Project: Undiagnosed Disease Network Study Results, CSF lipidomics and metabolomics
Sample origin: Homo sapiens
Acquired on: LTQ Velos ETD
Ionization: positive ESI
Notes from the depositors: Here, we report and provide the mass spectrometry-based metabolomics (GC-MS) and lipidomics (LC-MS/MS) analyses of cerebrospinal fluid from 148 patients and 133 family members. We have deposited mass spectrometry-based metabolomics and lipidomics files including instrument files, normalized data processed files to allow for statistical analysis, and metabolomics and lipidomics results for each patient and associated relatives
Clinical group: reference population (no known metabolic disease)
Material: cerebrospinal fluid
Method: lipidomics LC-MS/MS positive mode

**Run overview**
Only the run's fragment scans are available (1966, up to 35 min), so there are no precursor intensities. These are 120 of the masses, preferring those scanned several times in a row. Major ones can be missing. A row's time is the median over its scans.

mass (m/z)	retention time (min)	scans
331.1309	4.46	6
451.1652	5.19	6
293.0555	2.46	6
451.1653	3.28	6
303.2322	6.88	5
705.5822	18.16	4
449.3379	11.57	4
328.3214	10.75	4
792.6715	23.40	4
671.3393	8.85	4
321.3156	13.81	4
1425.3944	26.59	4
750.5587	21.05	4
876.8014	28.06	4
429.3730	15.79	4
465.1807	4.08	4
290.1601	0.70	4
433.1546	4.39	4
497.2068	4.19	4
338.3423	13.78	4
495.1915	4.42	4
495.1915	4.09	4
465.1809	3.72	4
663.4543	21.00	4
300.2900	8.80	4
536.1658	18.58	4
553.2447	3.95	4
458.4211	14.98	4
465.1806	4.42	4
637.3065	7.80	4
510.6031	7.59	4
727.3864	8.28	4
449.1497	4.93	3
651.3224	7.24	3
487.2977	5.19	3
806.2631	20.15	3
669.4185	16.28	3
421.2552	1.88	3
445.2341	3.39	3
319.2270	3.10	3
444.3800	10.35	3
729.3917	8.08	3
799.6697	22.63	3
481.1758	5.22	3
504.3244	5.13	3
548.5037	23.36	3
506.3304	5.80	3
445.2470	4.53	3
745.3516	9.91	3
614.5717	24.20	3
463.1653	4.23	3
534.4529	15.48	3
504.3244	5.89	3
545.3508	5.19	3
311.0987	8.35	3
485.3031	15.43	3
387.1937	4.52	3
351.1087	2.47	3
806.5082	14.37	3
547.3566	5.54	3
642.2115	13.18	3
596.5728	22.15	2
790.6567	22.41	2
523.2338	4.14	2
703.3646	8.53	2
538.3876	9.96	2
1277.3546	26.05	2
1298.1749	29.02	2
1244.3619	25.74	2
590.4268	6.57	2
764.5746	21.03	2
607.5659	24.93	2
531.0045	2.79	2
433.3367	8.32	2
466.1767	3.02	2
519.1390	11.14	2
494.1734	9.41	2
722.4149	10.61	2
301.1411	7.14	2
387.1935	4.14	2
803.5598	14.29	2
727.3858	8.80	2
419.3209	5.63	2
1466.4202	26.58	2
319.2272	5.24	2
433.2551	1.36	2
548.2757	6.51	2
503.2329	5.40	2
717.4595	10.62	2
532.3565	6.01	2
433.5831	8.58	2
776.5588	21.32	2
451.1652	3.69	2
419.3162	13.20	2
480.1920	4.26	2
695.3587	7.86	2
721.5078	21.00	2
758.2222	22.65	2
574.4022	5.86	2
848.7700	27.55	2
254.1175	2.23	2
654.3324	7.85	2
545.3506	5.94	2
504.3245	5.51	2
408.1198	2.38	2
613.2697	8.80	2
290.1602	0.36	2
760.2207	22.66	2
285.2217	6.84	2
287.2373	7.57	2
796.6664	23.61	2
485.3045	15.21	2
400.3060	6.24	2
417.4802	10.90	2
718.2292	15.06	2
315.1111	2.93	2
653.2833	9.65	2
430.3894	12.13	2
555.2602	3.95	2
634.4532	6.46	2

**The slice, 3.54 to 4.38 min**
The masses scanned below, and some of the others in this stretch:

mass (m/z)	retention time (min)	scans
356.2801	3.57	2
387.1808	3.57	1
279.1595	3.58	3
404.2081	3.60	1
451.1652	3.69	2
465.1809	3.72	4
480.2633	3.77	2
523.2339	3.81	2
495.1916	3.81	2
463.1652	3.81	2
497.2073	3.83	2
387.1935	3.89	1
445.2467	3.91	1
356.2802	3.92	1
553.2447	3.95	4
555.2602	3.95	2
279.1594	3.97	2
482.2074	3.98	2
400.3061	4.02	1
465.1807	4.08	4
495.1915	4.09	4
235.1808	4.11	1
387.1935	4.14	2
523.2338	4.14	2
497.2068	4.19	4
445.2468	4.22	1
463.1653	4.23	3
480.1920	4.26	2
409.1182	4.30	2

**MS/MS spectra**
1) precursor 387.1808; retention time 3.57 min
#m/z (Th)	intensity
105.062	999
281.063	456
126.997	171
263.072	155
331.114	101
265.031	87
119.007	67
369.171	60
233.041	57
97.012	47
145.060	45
Best ion formula, uncertain: C22H27O6+. A better scan would help confirm this. Much of the strong signal is not assigned to this ion.

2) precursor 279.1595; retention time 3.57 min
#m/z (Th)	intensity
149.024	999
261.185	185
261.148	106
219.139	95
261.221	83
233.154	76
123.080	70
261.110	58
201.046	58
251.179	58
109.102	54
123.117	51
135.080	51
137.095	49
Ion C16H23O4+, likely [M+H]+ of C16H22O4; structure open. Estimated probability 0.88.
Peaks:
233.154 C15H21O2+ (loss of CH2O2)
219.139 C14H19O2+ (loss of C2H4O2)
149.024 C8H5O3+
135.080 C9H11O+
123.117 C9H15+
123.080 C8H11O+
109.102 C8H13+
Candidates for C16H22O4 [M+H]+, with the chance of each:
Dibutyl phthalate, CCCCOC(=O)c1ccccc1C(=O)OCCCC (13%)
not listed (87%)

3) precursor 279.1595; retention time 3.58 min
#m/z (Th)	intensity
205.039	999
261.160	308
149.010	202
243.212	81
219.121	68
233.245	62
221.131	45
The ion is C16H23O4+. A better scan would help confirm this. Much of the strong signal is not assigned to this ion.

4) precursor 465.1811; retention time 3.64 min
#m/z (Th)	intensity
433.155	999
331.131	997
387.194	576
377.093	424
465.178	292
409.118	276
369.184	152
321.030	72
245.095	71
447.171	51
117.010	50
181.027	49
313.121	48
Neutral losses: CH4O to 433.155, C4H8 to 409.118. Candidate ion formulas, none certain: C20H35O8P2+, score 0.50. Top candidate: [M+H]+ of C20H34O8P2. Assuming C20H35O8P2+: peaks explained: 447.171 C20H33O7P2+, 433.155 C19H31O7P2+, 409.118 C16H27O8P2+, 377.093 C15H23O7P2+, 369.184 C19H30O5P+, 321.030 C11H15O7P2+, 313.121 C15H22O5P+, 245.095 C11H18O4P+, 181.027 C5H10O5P+. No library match.

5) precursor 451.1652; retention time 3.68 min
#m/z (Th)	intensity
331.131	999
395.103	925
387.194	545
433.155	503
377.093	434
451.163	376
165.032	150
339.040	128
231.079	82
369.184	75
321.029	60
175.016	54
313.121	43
Neutral losses: H2O to 433.155, C4H8 to 395.103. Candidate ion formulas, none certain: C19H33O8P2+, score 0.57; C24H29NaO5P+, score 0.08. Top candidate: [M+H]+ of C19H32O8P2. Assuming C19H33O8P2+: fragments: 433.155 C19H31O7P2+, 395.103 C15H25O8P2+, 377.093 C15H23O7P2+, 369.184 C19H30O5P+, 339.040 C11H17O8P2+, 321.029 C11H15O7P2+, 313.121 C15H22O5P+, 231.079 C10H16O4P+, 175.016 C6H8O4P+, 165.032 C5H10O4P+. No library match.

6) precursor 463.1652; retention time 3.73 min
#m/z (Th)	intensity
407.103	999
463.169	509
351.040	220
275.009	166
Neutral losses: C4H8 to 407.103. Candidate ion formulas, none certain: C29H23N2O4+, score 0.27. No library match.

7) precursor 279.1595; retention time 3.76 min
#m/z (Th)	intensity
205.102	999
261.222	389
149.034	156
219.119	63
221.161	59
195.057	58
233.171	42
The ion is C16H23O4+. A better scan would help confirm this.

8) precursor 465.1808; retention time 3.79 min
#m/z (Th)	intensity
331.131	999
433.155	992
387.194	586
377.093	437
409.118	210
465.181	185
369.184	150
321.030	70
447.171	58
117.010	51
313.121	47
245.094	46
Neutral losses: CH4O to 433.155, C4H8 to 409.118. Candidate ion formulas, none certain: C20H35O8P2+, score 0.61. Top candidate: [M+H]+ of C20H34O8P2. Assuming C20H35O8P2+: fragments: 447.171 C20H33O7P2+, 433.155 C19H31O7P2+, 409.118 C16H27O8P2+, 377.093 C15H23O7P2+, 369.184 C19H30O5P+, 321.030 C11H15O7P2+, 313.121 C15H22O5P+, 245.094 C11H18O4P+. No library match.

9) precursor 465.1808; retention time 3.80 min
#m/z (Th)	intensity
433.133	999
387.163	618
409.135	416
Candidate ion formulas, none certain: C29H25N2O4+, score 0.59. Top candidate: [M+H]+ of C29H24N2O4. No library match.

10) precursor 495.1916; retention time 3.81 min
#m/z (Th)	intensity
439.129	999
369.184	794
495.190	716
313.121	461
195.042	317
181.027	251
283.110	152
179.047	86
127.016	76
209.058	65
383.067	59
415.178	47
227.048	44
Neutral losses: C4H8 to 439.129. Candidate ion formulas, none certain: C21H37O9P2+, score 0.67. Top candidate: [M+H]+ of C21H36O9P2. Assuming C21H37O9P2+: assigned product ions: 439.129 C17H29O9P2+, 383.067 C13H21O9P2+, 369.184 C19H30O5P+, 313.121 C15H22O5P+, 283.110 C14H20O4P+, 227.048 C10H12O4P+, 209.058 C7H14O5P+, 195.042 C6H12O5P+, 181.027 C5H10O5P+, 179.047 C6H12O4P+, 127.016 C2H8O4P+. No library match.

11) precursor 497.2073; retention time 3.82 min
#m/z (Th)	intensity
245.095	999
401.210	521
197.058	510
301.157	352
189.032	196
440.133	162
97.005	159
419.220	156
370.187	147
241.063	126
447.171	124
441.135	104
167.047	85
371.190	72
Best ion formula, uncertain: C21H39O9P2+. Estimated probability 0.51.
Peaks:
447.171 C20H33O7P2+
401.210 C20H34O6P+ (loss of CH5O3P)
301.157 C15H26O4P+
245.095 C11H18O4P+
241.063 C11H14O4P+
197.058 C6H14O5P+
189.032 C7H10O4P+
167.047 C5H12O4P+
97.005 CH6O3P+

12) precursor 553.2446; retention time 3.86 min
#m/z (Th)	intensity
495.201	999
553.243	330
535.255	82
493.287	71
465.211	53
No confident formula. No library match.

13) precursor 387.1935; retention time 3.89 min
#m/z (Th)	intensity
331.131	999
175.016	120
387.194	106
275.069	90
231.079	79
Neutral losses: C4H8 to 331.131. Candidate ion formulas, none certain: C19H32O6P+, score 0.56; C24H28NaO3+, score 0.09. Top candidate: [M+H]+ of C19H31O6P. Assuming C19H32O6P+: assigned ions: 331.131 C15H24O6P+, 275.069 C11H16O6P+, 231.079 C10H16O4P+, 175.016 C6H8O4P+. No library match.

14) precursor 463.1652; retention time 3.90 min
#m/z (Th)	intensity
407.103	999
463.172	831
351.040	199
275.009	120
Neutral losses: C4H8 to 407.103. Candidate ion formulas, none certain: C29H23N2O4+, score 0.27. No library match.

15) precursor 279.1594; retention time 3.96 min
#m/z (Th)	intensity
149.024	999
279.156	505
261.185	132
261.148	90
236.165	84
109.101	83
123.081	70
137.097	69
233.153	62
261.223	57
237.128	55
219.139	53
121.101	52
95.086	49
Candidate ion formulas, none certain: C16H23O4+, score 0.88. Top candidate: [M+H]+ of C16H22O4. Assuming C16H23O4+: fragments: 261.148 C16H21O3+, 233.153 C15H21O2+, 219.139 C14H19O2+, 149.024 C8H5O3+, 137.097 C9H13O+, 123.081 C8H11O+, 121.101 C9H13+, 109.101 C8H13+, 95.086 C7H11+. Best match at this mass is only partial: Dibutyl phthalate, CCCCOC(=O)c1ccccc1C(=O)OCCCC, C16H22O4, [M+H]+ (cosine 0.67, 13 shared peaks).

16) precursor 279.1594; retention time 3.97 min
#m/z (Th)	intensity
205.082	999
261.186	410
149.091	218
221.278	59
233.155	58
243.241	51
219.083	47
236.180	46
Best ion formula, uncertain: C16H23O4+. Much of the strong signal is not assigned to this ion.

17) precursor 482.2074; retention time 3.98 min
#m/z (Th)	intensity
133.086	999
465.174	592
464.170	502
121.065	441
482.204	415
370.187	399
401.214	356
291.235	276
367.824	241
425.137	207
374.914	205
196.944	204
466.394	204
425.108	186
By mass alone: 133.086 C6H13O3+, 121.065 C8H9O+. No confident formula. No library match.

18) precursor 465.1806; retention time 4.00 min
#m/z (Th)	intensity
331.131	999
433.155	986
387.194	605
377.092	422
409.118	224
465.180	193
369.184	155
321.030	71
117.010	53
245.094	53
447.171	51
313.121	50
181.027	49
Neutral losses: CH4O to 433.155, C4H8 to 409.118. Candidate ion formulas, none certain: C20H35O8P2+, score 0.64. Top candidate: [M+H]+ of C20H34O8P2. Assuming C20H35O8P2+: fragment formulas: 447.171 C20H33O7P2+, 433.155 C19H31O7P2+, 409.118 C16H27O8P2+, 377.092 C15H23O7P2+, 369.184 C19H30O5P+, 321.030 C11H15O7P2+, 313.121 C15H22O5P+, 245.094 C11H18O4P+, 181.027 C5H10O5P+. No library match.

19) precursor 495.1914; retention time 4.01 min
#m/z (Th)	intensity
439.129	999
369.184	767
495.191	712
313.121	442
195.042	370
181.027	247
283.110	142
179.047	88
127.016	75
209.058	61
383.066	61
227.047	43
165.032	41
Neutral losses: C4H8 to 439.129. Candidate ion formulas, none certain: C21H37O9P2+, score 0.78. Top candidate: [M+H]+ of C21H36O9P2. Assuming C21H37O9P2+: assigned product ions: 439.129 C17H29O9P2+, 383.066 C13H21O9P2+, 369.184 C19H30O5P+, 313.121 C15H22O5P+, 283.110 C14H20O4P+, 227.047 C10H12O4P+, 209.058 C7H14O5P+, 195.042 C6H12O5P+, 181.027 C5H10O5P+, 179.047 C6H12O4P+, 165.032 C5H10O4P+, 127.016 C2H8O4P+. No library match.

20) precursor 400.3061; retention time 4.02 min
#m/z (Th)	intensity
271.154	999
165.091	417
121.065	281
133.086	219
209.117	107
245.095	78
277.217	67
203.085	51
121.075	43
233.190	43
[M+NH4]+ of C22H38O5; a weak lead is Triton X-45(n=4), CC(C)(C)CC(C)(C)c1ccc(OCCOCCOCCOCCO)cc1 or something close to it. Estimated probability 0.52.
Peaks:
271.154 C14H23O5+
209.117 C12H17O3+
165.091 C10H13O2+
121.065 C8H9O+
Candidates for C22H38O5 [M+NH4]+, with the chance of each:
Triton X-45(n=4), CC(C)(C)CC(C)(C)c1ccc(OCCOCCOCCOCCO)cc1 (42%)
CCCCCC(C)(C)c1ccc(OCCOCCOCCOCCO)cc1 (4%)
not listed (54%)

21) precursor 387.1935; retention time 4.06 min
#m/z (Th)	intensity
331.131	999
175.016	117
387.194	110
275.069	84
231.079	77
Neutral losses: C4H8 to 331.131. Candidate ion formulas, none certain: C19H32O6P+, score 0.56; C24H28NaO3+, score 0.09. Top candidate: [M+H]+ of C19H31O6P. Assuming C19H32O6P+: fragment formulas: 331.131 C15H24O6P+, 275.069 C11H16O6P+, 231.079 C10H16O4P+, 175.016 C6H8O4P+. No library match.

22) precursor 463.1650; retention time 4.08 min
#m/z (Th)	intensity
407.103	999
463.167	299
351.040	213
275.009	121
Neutral losses: C4H8 to 407.103. Candidate ion formulas, none certain: C29H23N2O4+, score 0.20. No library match.

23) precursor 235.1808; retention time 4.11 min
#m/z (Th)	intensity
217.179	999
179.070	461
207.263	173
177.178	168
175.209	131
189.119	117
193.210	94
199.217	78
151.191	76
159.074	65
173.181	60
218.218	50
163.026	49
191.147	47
Best ion formula, uncertain: C14H23N2O+. A better scan would help confirm this.

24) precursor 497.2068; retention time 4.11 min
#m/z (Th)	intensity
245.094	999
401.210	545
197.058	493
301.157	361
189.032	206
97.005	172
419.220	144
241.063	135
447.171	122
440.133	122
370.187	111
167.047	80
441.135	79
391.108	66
Best ion formula, uncertain: C21H39O9P2+. Estimated probability 0.51.
Peaks:
447.171 C20H33O7P2+
401.210 C20H34O6P+ (loss of CH5O3P)
301.157 C15H26O4P+
245.094 C11H18O4P+
241.063 C11H14O4P+
197.058 C6H14O5P+
189.032 C7H10O4P+
167.047 C5H12O4P+
97.005 CH6O3P+

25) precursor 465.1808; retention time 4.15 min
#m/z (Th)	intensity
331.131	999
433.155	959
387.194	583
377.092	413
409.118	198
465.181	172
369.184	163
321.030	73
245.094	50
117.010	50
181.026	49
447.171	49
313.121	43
Neutral losses: CH4O to 433.155, C4H8 to 409.118. Candidate ion formulas, none certain: C20H35O8P2+, score 0.62. Top candidate: [M+H]+ of C20H34O8P2. Assuming C20H35O8P2+: fragment formulas: 447.171 C20H33O7P2+, 433.155 C19H31O7P2+, 409.118 C16H27O8P2+, 377.092 C15H23O7P2+, 369.184 C19H30O5P+, 321.030 C11H15O7P2+, 313.121 C15H22O5P+, 245.094 C11H18O4P+, 181.026 C5H10O5P+. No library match.

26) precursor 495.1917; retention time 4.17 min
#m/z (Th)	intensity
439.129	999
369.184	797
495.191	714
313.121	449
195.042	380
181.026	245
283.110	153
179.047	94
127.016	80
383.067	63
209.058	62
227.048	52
Neutral losses: C4H8 to 439.129. Candidate ion formulas, none certain: C21H37O9P2+, score 0.80. Top candidate: [M+H]+ of C21H36O9P2. Assuming C21H37O9P2+: fragments: 439.129 C17H29O9P2+, 383.067 C13H21O9P2+, 369.184 C19H30O5P+, 313.121 C15H22O5P+, 283.110 C14H20O4P+, 227.048 C10H12O4P+, 209.058 C7H14O5P+, 195.042 C6H12O5P+, 181.026 C5H10O5P+, 179.047 C6H12O4P+, 127.016 C2H8O4P+. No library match.

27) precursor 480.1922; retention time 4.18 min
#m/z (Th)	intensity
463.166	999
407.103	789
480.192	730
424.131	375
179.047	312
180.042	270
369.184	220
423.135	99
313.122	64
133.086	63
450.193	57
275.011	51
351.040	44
Neutral losses: NH3 to 463.166, C4H8 to 424.131. By mass alone: 133.086 C6H13O3+. No confident formula. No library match.

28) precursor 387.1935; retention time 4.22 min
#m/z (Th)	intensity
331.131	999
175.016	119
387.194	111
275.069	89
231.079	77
Neutral losses: C4H8 to 331.131. Candidate ion formulas, none certain: C19H32O6P+, score 0.55; C24H28NaO3+, score 0.08. Top candidate: [M+H]+ of C19H31O6P. Assuming C19H32O6P+: assigned product ions: 331.131 C15H24O6P+, 275.069 C11H16O6P+, 231.079 C10H16O4P+, 175.016 C6H8O4P+. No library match.

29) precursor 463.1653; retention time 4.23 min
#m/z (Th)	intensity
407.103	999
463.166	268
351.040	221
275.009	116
Neutral losses: C4H8 to 407.103. Candidate ion formulas, none certain: C29H23N2O4+, score 0.27. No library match.

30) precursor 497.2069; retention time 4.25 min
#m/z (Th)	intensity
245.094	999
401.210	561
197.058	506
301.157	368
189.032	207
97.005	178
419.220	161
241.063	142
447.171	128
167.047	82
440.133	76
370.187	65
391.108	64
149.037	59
Best ion formula, uncertain: C21H39O9P2+. Estimated probability 0.51.
Peaks:
447.171 C20H33O7P2+
401.210 C20H34O6P+ (loss of CH5O3P)
301.157 C15H26O4P+
245.094 C11H18O4P+
241.063 C11H14O4P+
197.058 C6H14O5P+
189.032 C7H10O4P+
167.047 C5H12O4P+
149.037 C5H10O3P+
97.005 CH6O3P+

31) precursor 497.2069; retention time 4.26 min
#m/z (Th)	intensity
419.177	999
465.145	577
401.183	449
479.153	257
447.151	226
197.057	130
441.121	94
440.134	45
Best ion formula, uncertain: C25H30ClN6O3+. A better scan would help confirm this.

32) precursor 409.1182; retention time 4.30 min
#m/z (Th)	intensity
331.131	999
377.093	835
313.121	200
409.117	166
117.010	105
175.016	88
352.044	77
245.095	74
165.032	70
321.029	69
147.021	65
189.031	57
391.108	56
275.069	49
Reads as metal adduct ion. Estimated probability 0.80.

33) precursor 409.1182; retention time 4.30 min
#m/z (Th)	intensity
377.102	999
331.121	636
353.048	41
Reads as metal adduct ion. A better scan would help confirm this. Estimated probability 0.79.

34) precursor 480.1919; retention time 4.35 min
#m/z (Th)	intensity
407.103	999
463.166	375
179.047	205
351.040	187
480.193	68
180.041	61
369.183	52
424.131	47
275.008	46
Neutral losses: NH3 to 463.166. No confident formula. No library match.

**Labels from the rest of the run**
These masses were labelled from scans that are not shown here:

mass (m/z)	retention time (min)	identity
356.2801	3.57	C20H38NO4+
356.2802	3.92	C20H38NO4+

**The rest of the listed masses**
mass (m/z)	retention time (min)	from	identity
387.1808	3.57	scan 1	tentatively C22H27O6+ (the spectrum may be mixed)
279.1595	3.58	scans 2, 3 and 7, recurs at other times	probably C16H22O4 [M+H]+ (perhaps background, or a peak's tail)
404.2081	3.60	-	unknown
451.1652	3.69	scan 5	unknown
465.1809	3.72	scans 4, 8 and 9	unknown
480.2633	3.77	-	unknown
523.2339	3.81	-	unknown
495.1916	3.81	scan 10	unknown
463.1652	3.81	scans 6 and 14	unknown
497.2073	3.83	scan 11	tentatively C21H39O9P2+
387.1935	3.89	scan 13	unknown
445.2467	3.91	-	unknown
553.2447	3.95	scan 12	unknown
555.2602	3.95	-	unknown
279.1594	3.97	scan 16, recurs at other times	tentatively C16H23O4+ (the spectrum may be mixed) (perhaps background, or a peak's tail)
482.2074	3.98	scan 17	unknown
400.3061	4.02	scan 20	tentatively Triton X-45(n=4) or an isomer, C22H38O5 [M+NH4]+, usually a lab contaminant
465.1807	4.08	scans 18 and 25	unknown
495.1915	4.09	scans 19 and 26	unknown
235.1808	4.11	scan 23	tentatively C14H23N2O+
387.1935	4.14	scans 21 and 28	unknown
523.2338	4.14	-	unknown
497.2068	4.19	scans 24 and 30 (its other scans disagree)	tentatively C21H39O9P2+
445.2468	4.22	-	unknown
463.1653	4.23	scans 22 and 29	unknown
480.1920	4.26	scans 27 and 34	unknown
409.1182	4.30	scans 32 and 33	probably a metal adduct ion